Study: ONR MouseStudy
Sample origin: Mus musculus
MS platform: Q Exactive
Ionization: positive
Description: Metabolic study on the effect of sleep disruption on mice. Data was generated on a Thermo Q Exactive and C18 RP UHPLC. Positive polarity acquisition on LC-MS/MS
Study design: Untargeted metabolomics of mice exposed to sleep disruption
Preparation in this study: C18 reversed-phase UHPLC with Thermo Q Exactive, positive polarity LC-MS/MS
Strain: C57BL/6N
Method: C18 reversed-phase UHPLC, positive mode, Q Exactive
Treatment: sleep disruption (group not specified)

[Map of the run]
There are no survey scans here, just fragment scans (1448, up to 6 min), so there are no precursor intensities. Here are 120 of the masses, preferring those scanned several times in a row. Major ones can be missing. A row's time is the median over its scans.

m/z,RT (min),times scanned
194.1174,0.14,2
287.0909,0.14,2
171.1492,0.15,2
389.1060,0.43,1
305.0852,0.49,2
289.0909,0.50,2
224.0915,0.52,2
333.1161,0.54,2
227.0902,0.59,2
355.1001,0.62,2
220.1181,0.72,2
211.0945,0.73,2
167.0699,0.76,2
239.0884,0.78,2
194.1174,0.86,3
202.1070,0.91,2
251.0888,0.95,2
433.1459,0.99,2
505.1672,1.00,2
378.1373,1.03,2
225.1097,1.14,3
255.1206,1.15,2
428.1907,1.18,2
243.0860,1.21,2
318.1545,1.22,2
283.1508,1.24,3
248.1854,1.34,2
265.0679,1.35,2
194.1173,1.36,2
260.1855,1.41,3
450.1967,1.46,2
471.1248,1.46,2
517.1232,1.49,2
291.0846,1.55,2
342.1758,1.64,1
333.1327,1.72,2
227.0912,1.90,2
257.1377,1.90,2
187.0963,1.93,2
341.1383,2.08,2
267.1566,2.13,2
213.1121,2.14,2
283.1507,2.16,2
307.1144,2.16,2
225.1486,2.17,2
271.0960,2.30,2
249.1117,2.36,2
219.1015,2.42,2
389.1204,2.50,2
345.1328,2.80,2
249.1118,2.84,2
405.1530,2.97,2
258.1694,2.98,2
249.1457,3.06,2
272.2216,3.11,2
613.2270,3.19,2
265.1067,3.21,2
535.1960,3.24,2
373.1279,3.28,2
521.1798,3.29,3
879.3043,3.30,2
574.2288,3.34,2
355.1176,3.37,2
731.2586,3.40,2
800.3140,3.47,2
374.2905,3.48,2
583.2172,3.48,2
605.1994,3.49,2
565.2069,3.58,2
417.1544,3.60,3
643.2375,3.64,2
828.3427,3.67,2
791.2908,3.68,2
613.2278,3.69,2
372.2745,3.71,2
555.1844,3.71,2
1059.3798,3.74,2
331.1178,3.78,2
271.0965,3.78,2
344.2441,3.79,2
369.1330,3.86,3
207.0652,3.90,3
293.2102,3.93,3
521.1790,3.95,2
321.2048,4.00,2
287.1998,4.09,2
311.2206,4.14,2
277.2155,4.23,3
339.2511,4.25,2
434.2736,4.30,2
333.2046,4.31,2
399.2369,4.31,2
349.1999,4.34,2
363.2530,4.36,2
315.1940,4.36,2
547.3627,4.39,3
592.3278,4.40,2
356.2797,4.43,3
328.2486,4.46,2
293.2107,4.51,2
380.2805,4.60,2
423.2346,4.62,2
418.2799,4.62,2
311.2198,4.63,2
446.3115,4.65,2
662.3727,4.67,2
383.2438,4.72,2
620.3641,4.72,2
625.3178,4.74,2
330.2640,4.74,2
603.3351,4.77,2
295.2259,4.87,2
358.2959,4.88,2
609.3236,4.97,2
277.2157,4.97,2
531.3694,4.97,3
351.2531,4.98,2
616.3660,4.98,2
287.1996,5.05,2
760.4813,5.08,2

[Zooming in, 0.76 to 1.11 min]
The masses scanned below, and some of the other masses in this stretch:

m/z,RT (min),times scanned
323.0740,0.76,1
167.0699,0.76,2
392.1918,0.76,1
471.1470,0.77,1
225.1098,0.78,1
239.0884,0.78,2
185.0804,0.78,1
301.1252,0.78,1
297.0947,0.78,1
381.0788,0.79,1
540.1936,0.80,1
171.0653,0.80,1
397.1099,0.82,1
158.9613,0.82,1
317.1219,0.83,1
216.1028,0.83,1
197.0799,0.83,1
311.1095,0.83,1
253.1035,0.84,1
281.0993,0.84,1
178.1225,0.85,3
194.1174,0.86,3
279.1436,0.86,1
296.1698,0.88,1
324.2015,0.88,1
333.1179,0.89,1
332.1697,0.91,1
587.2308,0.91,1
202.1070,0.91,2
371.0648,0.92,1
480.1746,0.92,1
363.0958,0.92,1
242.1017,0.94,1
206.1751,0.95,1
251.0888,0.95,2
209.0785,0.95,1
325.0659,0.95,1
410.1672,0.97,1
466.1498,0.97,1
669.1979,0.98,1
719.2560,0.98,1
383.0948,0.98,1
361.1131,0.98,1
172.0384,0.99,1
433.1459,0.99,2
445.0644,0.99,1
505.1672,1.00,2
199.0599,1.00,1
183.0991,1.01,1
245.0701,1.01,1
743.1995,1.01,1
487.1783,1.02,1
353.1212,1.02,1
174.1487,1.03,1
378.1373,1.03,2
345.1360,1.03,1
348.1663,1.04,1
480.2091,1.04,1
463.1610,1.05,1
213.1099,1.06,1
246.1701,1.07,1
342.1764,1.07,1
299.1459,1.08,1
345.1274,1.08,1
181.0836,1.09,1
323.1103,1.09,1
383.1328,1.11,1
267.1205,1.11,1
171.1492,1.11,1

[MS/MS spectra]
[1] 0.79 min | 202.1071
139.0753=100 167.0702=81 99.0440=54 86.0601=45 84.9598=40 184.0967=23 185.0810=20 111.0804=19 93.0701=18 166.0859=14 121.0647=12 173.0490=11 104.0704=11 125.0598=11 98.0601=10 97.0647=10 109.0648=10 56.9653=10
Composition C9H16NO4+; not identified further.
Assigned peaks: 86.0601 C4H8NO+; 93.0701 C7H9+; 97.0647 C6H9O+; 98.0601 C5H8NO+; 99.0440 C5H7O2+; 104.0704 C4H10NO2+; 109.0648 C7H9O+; 111.0804 C7H11O+; 121.0647 C8H9O+; 125.0598 C7H9O2+; 139.0753 C8H11O2+; 166.0859 C9H12NO2+; 167.0702 C9H11O3+; 184.0967 C9H14NO3+; 185.0810 C9H13O4+

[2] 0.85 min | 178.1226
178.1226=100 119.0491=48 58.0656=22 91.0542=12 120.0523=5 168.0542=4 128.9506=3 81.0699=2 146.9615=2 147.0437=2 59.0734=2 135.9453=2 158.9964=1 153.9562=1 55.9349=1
Composition C11H16NO+; not identified further.
Assigned peaks: 58.0656 C3H8N+; 81.0699 C6H9+; 91.0542 C7H7+; 119.0491 C8H7O+; 178.1226 C11H16NO+ precursor
Possible structures for C11H16NO [M]+ (probability): (3-formylphenyl)methyl-trimethylazanium, C[N+](C)(C)Cc1cccc(C=O)c1 34%; (2-formylphenyl)methyl-trimethylazanium, C[N+](C)(C)Cc1ccccc1C=O 27%; trimethyl(phenacyl)azanium, C[N+](C)(C)CC(=O)c1ccccc1 16%; (4-formylphenyl)methyl-trimethylazanium, C[N+](C)(C)Cc1ccc(C=O)cc1 4%; none of these 19%

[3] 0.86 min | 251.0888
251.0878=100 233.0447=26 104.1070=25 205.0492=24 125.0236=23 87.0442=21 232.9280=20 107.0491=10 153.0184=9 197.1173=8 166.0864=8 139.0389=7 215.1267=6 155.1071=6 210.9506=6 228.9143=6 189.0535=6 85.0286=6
Best ion formula, uncertain: C11H16NaO5+. This ion alone may not settle the call.

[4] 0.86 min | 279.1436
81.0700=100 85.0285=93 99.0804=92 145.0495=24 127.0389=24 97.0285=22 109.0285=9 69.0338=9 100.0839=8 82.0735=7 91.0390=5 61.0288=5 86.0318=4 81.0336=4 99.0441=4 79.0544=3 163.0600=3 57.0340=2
Ion C12H23O7+, likely [M+H]+ of C12H22O7; structure open. Class: Organooxygen compounds.
Assigned peaks: 61.0288 C2H5O2+; 69.0338 C4H5O+; 81.0700 C6H9+; 85.0285 C4H5O2+; 91.0390 C3H7O3+; 97.0285 C5H5O2+; 99.0804 C6H11O+; 109.0285 C6H5O2+; 127.0389 C6H7O3+; 145.0495 C6H9O4+
Possible structures for C12H22O7 [M+H]+ (probability): OCC1OC(OC2CCC(O)CC2)C(O)C(O)C1O 14%; OCC1OC(OC2CCCCC2O)C(O)C(O)C1O (in silico) 9%; none of these 77%

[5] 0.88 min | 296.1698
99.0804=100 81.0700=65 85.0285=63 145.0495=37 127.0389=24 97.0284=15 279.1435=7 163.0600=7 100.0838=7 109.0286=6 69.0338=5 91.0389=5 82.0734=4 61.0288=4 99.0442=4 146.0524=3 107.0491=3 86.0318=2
Elutes with scan 4, and the two masses fit one molecule, C12H22O7, as [M+H]+ there and [M+NH4]+ here. That would make the ion C12H26NO7+.
Assigned peaks: 61.0288 C2H5O2+; 69.0338 C4H5O+; 81.0700 C6H9+; 85.0285 C4H5O2+; 91.0389 C3H7O3+; 97.0284 C5H5O2+; 99.0804 C6H11O+; 109.0286 C6H5O2+; 127.0389 C6H7O3+; 145.0495 C6H9O4+; 163.0600 C6H11O5+; 279.1435 C12H23O7+
Possible structures for C12H22O7 [M+NH4]+ (probability): OCC1OC(OC2CCC(O)CC2)C(O)C(O)C1O 6%; OCC1OC(OC2CCCCC2O)C(O)C(O)C1O (in silico) 4%; none of these 90%

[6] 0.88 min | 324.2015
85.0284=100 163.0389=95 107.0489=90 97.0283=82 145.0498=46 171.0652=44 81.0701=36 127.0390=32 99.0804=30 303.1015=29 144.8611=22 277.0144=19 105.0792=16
By mass alone: 85.0284 C4H5O2+, 81.0701 C6H9+. No formula scored well. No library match.

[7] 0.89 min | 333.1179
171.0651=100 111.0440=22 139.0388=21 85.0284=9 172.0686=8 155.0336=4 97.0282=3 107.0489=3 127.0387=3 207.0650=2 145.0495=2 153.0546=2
Ion C12H22NaO9+, likely [M+Na]+ of C12H22O9; structure open.
Assigned peaks: 85.0284 C4H5O2+; 111.0440 C6H7O2+; 139.0388 C7H7O3+; 155.0336 C7H7O4+; 171.0651 C8H11O4+

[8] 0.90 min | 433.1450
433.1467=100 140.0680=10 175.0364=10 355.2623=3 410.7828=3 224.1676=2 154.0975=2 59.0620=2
Best ion formula, uncertain: C20H26NaO9+. This ion alone may not settle the call.

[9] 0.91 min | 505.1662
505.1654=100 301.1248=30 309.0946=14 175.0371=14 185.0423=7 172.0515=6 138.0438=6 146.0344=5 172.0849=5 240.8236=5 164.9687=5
Ion C23H30NaO11+, likely [M+Na]+ of C23H30O11; structure open. A better scan would help confirm this.
Assigned peaks: 146.0344 C7H7NaO2+•; 172.0515 C11H8O2+•; 172.0849 C10H13NaO+•; 175.0371 C8H8NaO3+; 185.0423 C6H10NaO5+; 301.1248 C12H22NaO7+; 309.0946 C13H18NaO7+; 505.1654 C23H30NaO11+ precursor
Possible structures for C23H30O11 [M+Na]+ (probability): COc1cc(C(CO)C(O)c2ccc(OC3OC(CO)C(O)C(O)C3O)c(OC)c2)ccc1O 12%; none of these 88%

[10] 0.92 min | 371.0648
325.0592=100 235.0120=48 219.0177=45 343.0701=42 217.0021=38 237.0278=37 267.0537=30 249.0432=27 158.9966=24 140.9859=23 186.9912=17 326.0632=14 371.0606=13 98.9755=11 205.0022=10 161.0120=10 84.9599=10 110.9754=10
Reads as metal adduct ion.

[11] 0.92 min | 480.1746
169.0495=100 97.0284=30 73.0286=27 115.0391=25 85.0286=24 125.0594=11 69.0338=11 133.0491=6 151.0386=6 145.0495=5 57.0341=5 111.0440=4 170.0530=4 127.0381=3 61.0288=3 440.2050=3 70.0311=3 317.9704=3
Ion C19H30NO13+, likely [M+NH4]+ of C19H26O13; structure open.
Assigned peaks: 57.0341 C3H5O+; 69.0338 C4H5O+; 73.0286 C3H5O2+; 85.0286 C4H5O2+; 97.0284 C5H5O2+; 111.0440 C6H7O2+; 115.0391 C5H7O3+; 125.0594 C7H9O2+; 133.0491 C5H9O4+; 145.0495 C6H9O4+; 151.0386 C8H7O3+; 169.0495 C8H9O4+

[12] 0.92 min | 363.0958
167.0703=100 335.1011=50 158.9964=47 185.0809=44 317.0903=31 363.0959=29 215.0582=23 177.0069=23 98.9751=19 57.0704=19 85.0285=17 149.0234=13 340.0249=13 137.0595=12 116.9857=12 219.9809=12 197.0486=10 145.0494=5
Losses from the precursor: CO to 335.1011, CH2O2 to 317.0903. By mass alone: 85.0285 C4H5O2+, 57.0704 C4H9+. Tentative formulas, best first: C14H20ClN2O7+, score 0.13. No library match.

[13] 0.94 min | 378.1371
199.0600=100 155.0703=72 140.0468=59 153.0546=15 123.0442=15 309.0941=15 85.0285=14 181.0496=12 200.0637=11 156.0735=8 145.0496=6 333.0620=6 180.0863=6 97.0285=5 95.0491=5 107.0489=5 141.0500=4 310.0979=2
[M+NH4]+ of C15H20O10: Glucosyringic acid, COc1cc(C(=O)O)cc(OC)c1OC1OC(CO)C(O)C(O)C1O, or an isomer much like it. Class: Tannins.
Assigned peaks: 85.0285 C4H5O2+; 95.0491 C6H7O+; 97.0285 C5H5O2+; 107.0489 C7H7O+; 123.0442 C7H7O2+; 140.0468 C7H8O3+•; 145.0496 C6H9O4+; 153.0546 C8H9O3+; 155.0703 C8H11O3+; 180.0863 C6H14NO5+; 181.0496 C9H9O4+; 199.0600 C9H11O5+
Possible structures for C15H20O10 [M+NH4]+ (probability): Glucosyringic acid, COc1cc(C(=O)O)cc(OC)c1OC1OC(CO)C(O)C(O)C1O 40%; Benzoic acid + 1O, 2MeO, O-Hex, COc1cc(C(=O)OC2OC(CO)C(O)C(O)C2O)cc(OC)c1O 12%; none of these 48%

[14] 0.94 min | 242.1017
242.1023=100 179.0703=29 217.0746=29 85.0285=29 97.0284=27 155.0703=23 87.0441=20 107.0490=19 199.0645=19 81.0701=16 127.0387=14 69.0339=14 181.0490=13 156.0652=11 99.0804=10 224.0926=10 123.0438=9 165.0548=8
Composition C11H16NO5+; not identified further.
Assigned peaks: 69.0339 C4H5O+; 81.0701 C6H9+; 85.0285 C4H5O2+; 87.0441 C4H7O2+; 97.0284 C5H5O2+; 99.0804 C6H11O+; 107.0490 C7H7O+; 123.0438 C7H7O2+; 127.0387 C6H7O3+; 155.0703 C8H11O3+; 156.0652 C7H10NO3+; 165.0548 C9H9O3+; 179.0703 C10H11O3+; 181.0490 C9H9O4+; 224.0926 C11H14NO4+; 242.1023 C11H16NO5+ precursor

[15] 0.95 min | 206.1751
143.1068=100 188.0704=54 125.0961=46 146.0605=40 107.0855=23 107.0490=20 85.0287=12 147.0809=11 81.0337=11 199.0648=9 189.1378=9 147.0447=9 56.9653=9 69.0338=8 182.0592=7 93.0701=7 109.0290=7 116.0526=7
Best ion formula, uncertain: C10H24NO3+.
Assigned peaks: 69.0338 C4H5O+; 81.0337 C5H5O+; 85.0287 C4H5O2+; 93.0701 C7H9+; 107.0855 C8H11+; 125.0961 C8H13O+; 143.1068 C8H15O2+
Possible structures for C10H20O3 [M+NH4]+ (probability): methyl 7-ethoxyheptanoate, CCOCCCCCCC(=O)OC 10%; ethyl (4S,5R)-6-hydroxy-4,5-dimethylhexanoate, CCOC(=O)CCC(C)C(C)CO 7%; r-ethyl-3-hydroxyoctanoate, CCCCCC(O)CC(=O)OCC 6%; none of these 77%

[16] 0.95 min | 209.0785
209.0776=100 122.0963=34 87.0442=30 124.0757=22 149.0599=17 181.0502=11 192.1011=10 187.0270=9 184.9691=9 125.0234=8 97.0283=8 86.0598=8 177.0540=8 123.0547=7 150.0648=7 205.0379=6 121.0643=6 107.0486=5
Best ion formula, uncertain: C9H14NaO4+. This ion alone may not settle the call.

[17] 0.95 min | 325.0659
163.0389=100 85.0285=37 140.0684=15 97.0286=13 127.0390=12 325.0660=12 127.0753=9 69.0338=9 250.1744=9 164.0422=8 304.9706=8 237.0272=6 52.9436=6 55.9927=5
The ion at 163.0389 would be the monomer if this is a proton-bound dimer. Tentative formulas, best first: C13H13N2O8+, score 0.75; C11H14N2NaO8+, score 0.09. The first would be C13H12N2O8 as [M+H]+. Under C13H13N2O8+: fragments: 163.0389 C9H7O3+, 127.0390 C6H7O3+, 97.0286 C5H5O2+, 85.0285 C4H5O2+, 69.0338 C4H5O+. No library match.

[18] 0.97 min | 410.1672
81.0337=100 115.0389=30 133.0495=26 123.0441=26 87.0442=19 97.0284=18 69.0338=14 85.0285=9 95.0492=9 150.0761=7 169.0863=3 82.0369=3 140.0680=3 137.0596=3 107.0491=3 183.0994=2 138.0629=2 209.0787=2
Ion C16H28NO11+, likely [M+NH4]+ of C16H24O11; structure open. Class: Organooxygen compounds.
Assigned peaks: 69.0338 C4H5O+; 81.0337 C5H5O+; 85.0285 C4H5O2+; 87.0442 C4H7O2+; 95.0492 C6H7O+; 97.0284 C5H5O2+; 115.0389 C5H7O3+; 123.0441 C7H7O2+; 133.0495 C5H9O4+; 150.0761 C5H12NO4+
Possible structures for C16H24O11 [M+NH4]+ (probability): OCC1(O)COC(OCC2OC(OCc3ccco3)C(O)C(O)C2O)C1O (in silico) 6%; OC1COC(OCC2OC(OCc3ccco3)C(O)C(O)C2O)C(O)C1O (in silico) 3%; OC1COC(OCC2OC(OCc3ccoc3)C(O)C(O)C2O)C(O)C1O (in silico) 3%; none of these 88%

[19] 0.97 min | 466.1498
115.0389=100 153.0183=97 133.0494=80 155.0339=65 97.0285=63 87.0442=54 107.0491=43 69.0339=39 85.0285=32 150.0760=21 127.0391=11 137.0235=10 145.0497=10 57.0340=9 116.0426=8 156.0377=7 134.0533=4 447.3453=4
Tentative formulas, best first: C25H24NO8+, score 0.63. Under C25H24NO8+: assigned ions: 155.0339 C7H7O4+, 153.0183 C7H5O4+, 150.0760 C5H12NO4+, 145.0497 C6H9O4+, 137.0235 C7H5O3+, 133.0494 C5H9O4+, 127.0391 C6H7O3+, 115.0389 C5H7O3+, 107.0491 C7H7O+, 97.0285 C5H5O2+, 87.0442 C4H7O2+, 85.0285 C4H5O2+, 69.0339 C4H5O+, 57.0340 C3H5O+. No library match.

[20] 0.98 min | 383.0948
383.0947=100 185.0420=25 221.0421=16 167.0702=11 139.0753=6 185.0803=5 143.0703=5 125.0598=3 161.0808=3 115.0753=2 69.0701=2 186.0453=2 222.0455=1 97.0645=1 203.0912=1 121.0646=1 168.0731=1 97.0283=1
Elutes with scan 13, and together they fit one molecule, C15H20O10, as [M+NH4]+ there and [M+Na]+ here. That would make the ion C15H20NaO10+.
Assigned peaks: 69.0701 C5H9+; 97.0283 C5H5O2+; 97.0645 C6H9O+; 115.0753 C6H11O2+; 121.0646 C8H9O+; 125.0598 C7H9O2+; 139.0753 C8H11O2+; 143.0703 C7H11O3+; 161.0808 C7H13O4+; 167.0702 C9H11O3+; 185.0420 C6H10NaO5+; 185.0803 C9H13O4+; 203.0912 C9H15O5+; 221.0421 C9H10NaO5+; 383.0947 C15H20NaO10+ precursor

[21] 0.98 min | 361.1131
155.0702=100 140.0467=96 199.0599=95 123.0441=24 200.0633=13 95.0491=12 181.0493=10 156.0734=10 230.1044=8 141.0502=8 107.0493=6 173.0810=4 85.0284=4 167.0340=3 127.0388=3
Comes out with scan 13, and the two masses fit one molecule, C15H20O10, as [M+NH4]+ there and [M+H]+ here. That would make the ion C15H21O10+.
Assigned peaks: 95.0491 C6H7O+; 107.0493 C7H7O+; 123.0441 C7H7O2+; 140.0467 C7H8O3+•; 155.0702 C8H11O3+; 181.0493 C9H9O4+; 199.0599 C9H11O5+

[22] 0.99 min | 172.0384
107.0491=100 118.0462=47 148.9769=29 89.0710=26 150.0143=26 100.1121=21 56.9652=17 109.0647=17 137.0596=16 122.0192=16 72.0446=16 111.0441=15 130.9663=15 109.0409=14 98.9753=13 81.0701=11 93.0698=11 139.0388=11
By mass alone: 93.0698 C7H9+. No formula scored well. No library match.

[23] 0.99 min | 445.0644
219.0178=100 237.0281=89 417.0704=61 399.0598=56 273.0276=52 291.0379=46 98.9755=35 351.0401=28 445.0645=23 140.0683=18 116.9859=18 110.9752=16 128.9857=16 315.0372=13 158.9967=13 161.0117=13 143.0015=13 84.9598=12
Reads as metal adduct ion.

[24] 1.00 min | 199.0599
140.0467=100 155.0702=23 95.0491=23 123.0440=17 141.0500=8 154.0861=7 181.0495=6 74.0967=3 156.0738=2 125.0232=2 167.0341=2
[M+H]+, C9H10O5, COc1cc(C(=O)O)cc(OC)c1O, Syringic acid [level 2] Stereochemistry is not determined. Compound class: Benzenoids / Benzene and substituted derivatives.
Assigned peaks: 95.0491 C6H7O+; 123.0440 C7H7O2+; 125.0232 C6H5O3+; 140.0467 C7H8O3+•; 155.0702 C8H11O3+; 167.0341 C8H7O4+; 181.0495 C9H9O4+

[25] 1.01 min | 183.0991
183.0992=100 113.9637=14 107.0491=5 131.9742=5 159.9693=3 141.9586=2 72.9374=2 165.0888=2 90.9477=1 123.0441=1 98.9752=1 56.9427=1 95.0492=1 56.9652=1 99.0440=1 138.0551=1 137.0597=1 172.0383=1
Best ion formula, uncertain: C6H11N6O+. A better scan would help confirm this.

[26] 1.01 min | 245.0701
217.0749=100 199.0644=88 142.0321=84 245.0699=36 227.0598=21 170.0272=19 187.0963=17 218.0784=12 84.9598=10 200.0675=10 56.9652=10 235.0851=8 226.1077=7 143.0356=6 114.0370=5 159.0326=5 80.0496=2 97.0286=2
Reads as metal adduct ion.

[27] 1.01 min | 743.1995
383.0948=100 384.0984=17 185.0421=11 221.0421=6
Elutes with scan 13, and together they fit one molecule, C15H20O10, as [M+NH4]+ there and [2M+Na]+ here. The ion is then C30H40NaO20+.
Assigned peaks: 185.0421 C6H10NaO5+; 221.0421 C9H10NaO5+; 383.0948 C15H20NaO10+

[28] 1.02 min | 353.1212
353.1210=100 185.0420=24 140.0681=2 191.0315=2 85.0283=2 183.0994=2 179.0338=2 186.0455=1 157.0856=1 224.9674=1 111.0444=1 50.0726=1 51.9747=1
Likely COc1cc(CCO)ccc1OC1OC(CO)C(O)C(O)C1O or a close isomer (C15H22O8, [M+Na]+). Class: Organooxygen compounds. This ion alone may not settle the call.
Assigned peaks: 85.0283 C4H5O2+; 111.0444 C6H7O2+; 157.0856 C8H13O3+; 179.0338 C9H7O4+; 183.0994 C8H16NaO3+; 185.0420 C6H10NaO5+; 191.0315 C8H8NaO4+; 353.1210 C15H22NaO8+ precursor

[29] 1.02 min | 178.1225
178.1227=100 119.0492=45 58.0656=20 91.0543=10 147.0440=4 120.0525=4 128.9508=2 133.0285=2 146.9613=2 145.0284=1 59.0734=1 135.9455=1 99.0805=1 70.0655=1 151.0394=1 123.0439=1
Composition C11H16NO+; not identified further.
Assigned peaks: 58.0656 C3H8N+; 91.0543 C7H7+; 119.0492 C8H7O+; 178.1227 C11H16NO+ precursor
Possible structures for C11H16NO [M]+ (probability): (3-formylphenyl)methyl-trimethylazanium, C[N+](C)(C)Cc1cccc(C=O)c1 34%; (2-formylphenyl)methyl-trimethylazanium, C[N+](C)(C)Cc1ccccc1C=O 27%; trimethyl(phenacyl)azanium, C[N+](C)(C)CC(=O)c1ccccc1 16%; (4-formylphenyl)methyl-trimethylazanium, C[N+](C)(C)Cc1ccc(C=O)cc1 4%; none of these 19%

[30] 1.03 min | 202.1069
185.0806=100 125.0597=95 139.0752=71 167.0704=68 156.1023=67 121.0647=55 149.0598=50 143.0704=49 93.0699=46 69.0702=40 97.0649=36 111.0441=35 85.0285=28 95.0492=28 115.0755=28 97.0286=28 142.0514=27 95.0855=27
Composition C9H16NO4+; not identified further.
Assigned peaks: 69.0702 C5H9+; 85.0285 C4H5O2+; 93.0699 C7H9+; 95.0492 C6H7O+; 95.0855 C7H11+; 97.0286 C5H5O2+; 97.0649 C6H9O+; 111.0441 C6H7O2+; 115.0755 C6H11O2+; 121.0647 C8H9O+; 125.0597 C7H9O2+; 139.0752 C8H11O2+; 143.0704 C7H11O3+; 149.0598 C9H9O2+; 156.1023 C8H14NO2+; 167.0704 C9H11O3+; 185.0806 C9H13O4+

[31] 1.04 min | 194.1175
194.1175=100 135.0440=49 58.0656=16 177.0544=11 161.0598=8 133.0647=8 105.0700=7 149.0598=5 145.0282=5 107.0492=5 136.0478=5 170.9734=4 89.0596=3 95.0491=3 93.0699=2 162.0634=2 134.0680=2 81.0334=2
Composition C11H16NO2+; not identified further.
Assigned peaks: 58.0656 C3H8N+; 81.0334 C5H5O+; 93.0699 C7H9+; 95.0491 C6H7O+; 105.0700 C8H9+; 107.0492 C7H7O+; 133.0647 C9H9O+; 135.0440 C8H7O2+; 149.0598 C9H9O2+; 194.1175 C11H16NO2+ precursor

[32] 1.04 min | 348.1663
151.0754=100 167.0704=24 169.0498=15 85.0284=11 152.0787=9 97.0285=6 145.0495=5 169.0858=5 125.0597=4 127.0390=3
Appears at about the same time as scan 28, and the two masses fit one molecule, C15H22O8, as [M+Na]+ there and [M+NH4]+ here. Likely COc1cc(CCO)ccc1OC1OC(CO)C(O)C(O)C1O or a close isomer (C15H22O8, [M+NH4]+). Class: Organooxygen compounds.
Assigned peaks: 85.0284 C4H5O2+; 97.0285 C5H5O2+; 125.0597 C7H9O2+; 145.0495 C6H9O4+; 151.0754 C9H11O2+; 167.0704 C9H11O3+; 169.0498 C8H9O4+; 169.0858 C9H13O3+
Possible structures for C15H22O8 [M+NH4]+ (probability): COc1cc(CCO)ccc1OC1OC(CO)C(O)C(O)C1O 12%; COc1cc(CCOC2OC(CO)C(O)C(O)C2O)ccc1O 8%; COc1ccc(CCO)cc1OC1OC(CO)C(O)C(O)C1O (in silico) 3%; none of these 77%

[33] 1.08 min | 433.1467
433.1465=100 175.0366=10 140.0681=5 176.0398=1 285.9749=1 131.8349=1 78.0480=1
Ion C20H26NaO9+, likely [M+Na]+ of C20H26O9; structure open. This ion alone may not settle the call.
Assigned peaks: 175.0366 C8H8NaO3+; 433.1465 C20H26NaO9+ precursor

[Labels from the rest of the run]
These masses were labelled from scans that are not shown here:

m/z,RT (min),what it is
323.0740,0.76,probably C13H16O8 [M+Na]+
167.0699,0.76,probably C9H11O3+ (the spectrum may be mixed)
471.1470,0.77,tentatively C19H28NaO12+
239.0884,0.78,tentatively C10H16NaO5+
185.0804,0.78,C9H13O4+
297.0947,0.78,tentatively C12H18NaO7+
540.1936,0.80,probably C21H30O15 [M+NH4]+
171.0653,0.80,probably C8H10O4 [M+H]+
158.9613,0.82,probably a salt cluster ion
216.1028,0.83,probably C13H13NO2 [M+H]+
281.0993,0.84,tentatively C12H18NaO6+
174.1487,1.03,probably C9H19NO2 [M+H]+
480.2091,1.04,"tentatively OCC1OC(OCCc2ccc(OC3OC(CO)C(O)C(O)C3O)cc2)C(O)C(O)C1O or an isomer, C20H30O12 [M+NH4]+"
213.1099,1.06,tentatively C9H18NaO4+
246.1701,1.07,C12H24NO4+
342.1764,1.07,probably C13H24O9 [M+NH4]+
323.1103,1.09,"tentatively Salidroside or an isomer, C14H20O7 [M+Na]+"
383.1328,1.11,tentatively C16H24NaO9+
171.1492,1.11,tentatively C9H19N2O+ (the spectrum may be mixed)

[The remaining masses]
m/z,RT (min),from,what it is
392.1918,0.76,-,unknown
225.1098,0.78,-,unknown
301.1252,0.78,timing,probably [M+Na]+ of the molecule that gives 279.1436 (C12H22O7)
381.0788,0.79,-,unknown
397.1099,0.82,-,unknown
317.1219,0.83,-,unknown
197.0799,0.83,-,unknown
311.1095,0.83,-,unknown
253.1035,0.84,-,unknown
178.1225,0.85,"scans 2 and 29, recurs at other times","C11H16NO+ (perhaps background, or a peak's tail)"
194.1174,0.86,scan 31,C11H16NO2+
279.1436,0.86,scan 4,probably C12H22O7 [M+H]+
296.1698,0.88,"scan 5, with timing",probably [M+NH4]+ of the molecule that gives 279.1436 (C12H22O7)
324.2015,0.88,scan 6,unknown
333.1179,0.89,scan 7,probably C12H22O9 [M+Na]+
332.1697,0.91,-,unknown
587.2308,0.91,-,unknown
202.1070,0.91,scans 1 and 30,C9H16NO4+
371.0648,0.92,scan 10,probably a metal adduct ion
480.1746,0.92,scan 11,probably C19H26O13 [M+NH4]+
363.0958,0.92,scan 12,unknown
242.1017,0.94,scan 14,C11H16NO5+
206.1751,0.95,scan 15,tentatively C10H24NO3+
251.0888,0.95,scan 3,tentatively C11H16NaO5+
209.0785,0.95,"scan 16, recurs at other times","tentatively C9H14NaO4+ (perhaps background, or a peak's tail)"
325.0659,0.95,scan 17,unknown
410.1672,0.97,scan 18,probably C16H24O11 [M+NH4]+
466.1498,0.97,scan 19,unknown
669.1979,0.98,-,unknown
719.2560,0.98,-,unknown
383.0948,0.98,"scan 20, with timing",probably [M+Na]+ of the molecule that gives 378.1373 (Glucosyringic acid or an isomer)
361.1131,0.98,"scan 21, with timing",probably [M+H]+ of the molecule that gives 378.1373 (Glucosyringic acid or an isomer)
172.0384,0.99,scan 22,unknown
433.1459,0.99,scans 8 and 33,probably C20H26O9 [M+Na]+
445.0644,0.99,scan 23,probably a metal adduct ion
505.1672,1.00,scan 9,probably C23H30O11 [M+Na]+
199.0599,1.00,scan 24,"putatively Syringic acid, C9H10O5 [M+H]+"
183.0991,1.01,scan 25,tentatively C6H11N6O+
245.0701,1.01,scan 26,probably a metal adduct ion
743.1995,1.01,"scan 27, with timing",probably [2M+Na]+ of the molecule that gives 378.1373 (Glucosyringic acid or an isomer)
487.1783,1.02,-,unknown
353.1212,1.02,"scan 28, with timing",probably [M+Na]+ of the molecule that gives 348.1663 (likely COc1cc(CCO)ccc1OC1OC(CO)C(O)C(O)C1O or an isomer)
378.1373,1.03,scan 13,"Glucosyringic acid or an isomer, C15H20O10 [M+NH4]+"
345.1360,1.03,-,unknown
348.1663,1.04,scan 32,"likely COc1cc(CCO)ccc1OC1OC(CO)C(O)C(O)C1O or an isomer, C15H22O8 [M+NH4]+"
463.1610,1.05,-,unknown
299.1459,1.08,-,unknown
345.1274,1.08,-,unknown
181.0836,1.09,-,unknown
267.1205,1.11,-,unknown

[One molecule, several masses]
- At 0.86 min, 3 masses probably come from one molecule, C12H22O7: 279.1436 [M+H]+, 301.1252 [M+Na]+ and 296.1698 [M+NH4]+.
- At 1.03 min, 4 masses probably come from one molecule, Glucosyringic acid or an isomer (C15H20O10): 378.1373 [M+NH4]+, 361.1131 [M+H]+, 383.0948 [M+Na]+ and 743.1995 [2M+Na]+.
- At 1.04 min, 2 masses probably come from one molecule, likely COc1cc(CCO)ccc1OC1OC(CO)C(O)C(O)C1O or an isomer (C15H22O8): 348.1663 [M+NH4]+ and 353.1212 [M+Na]+.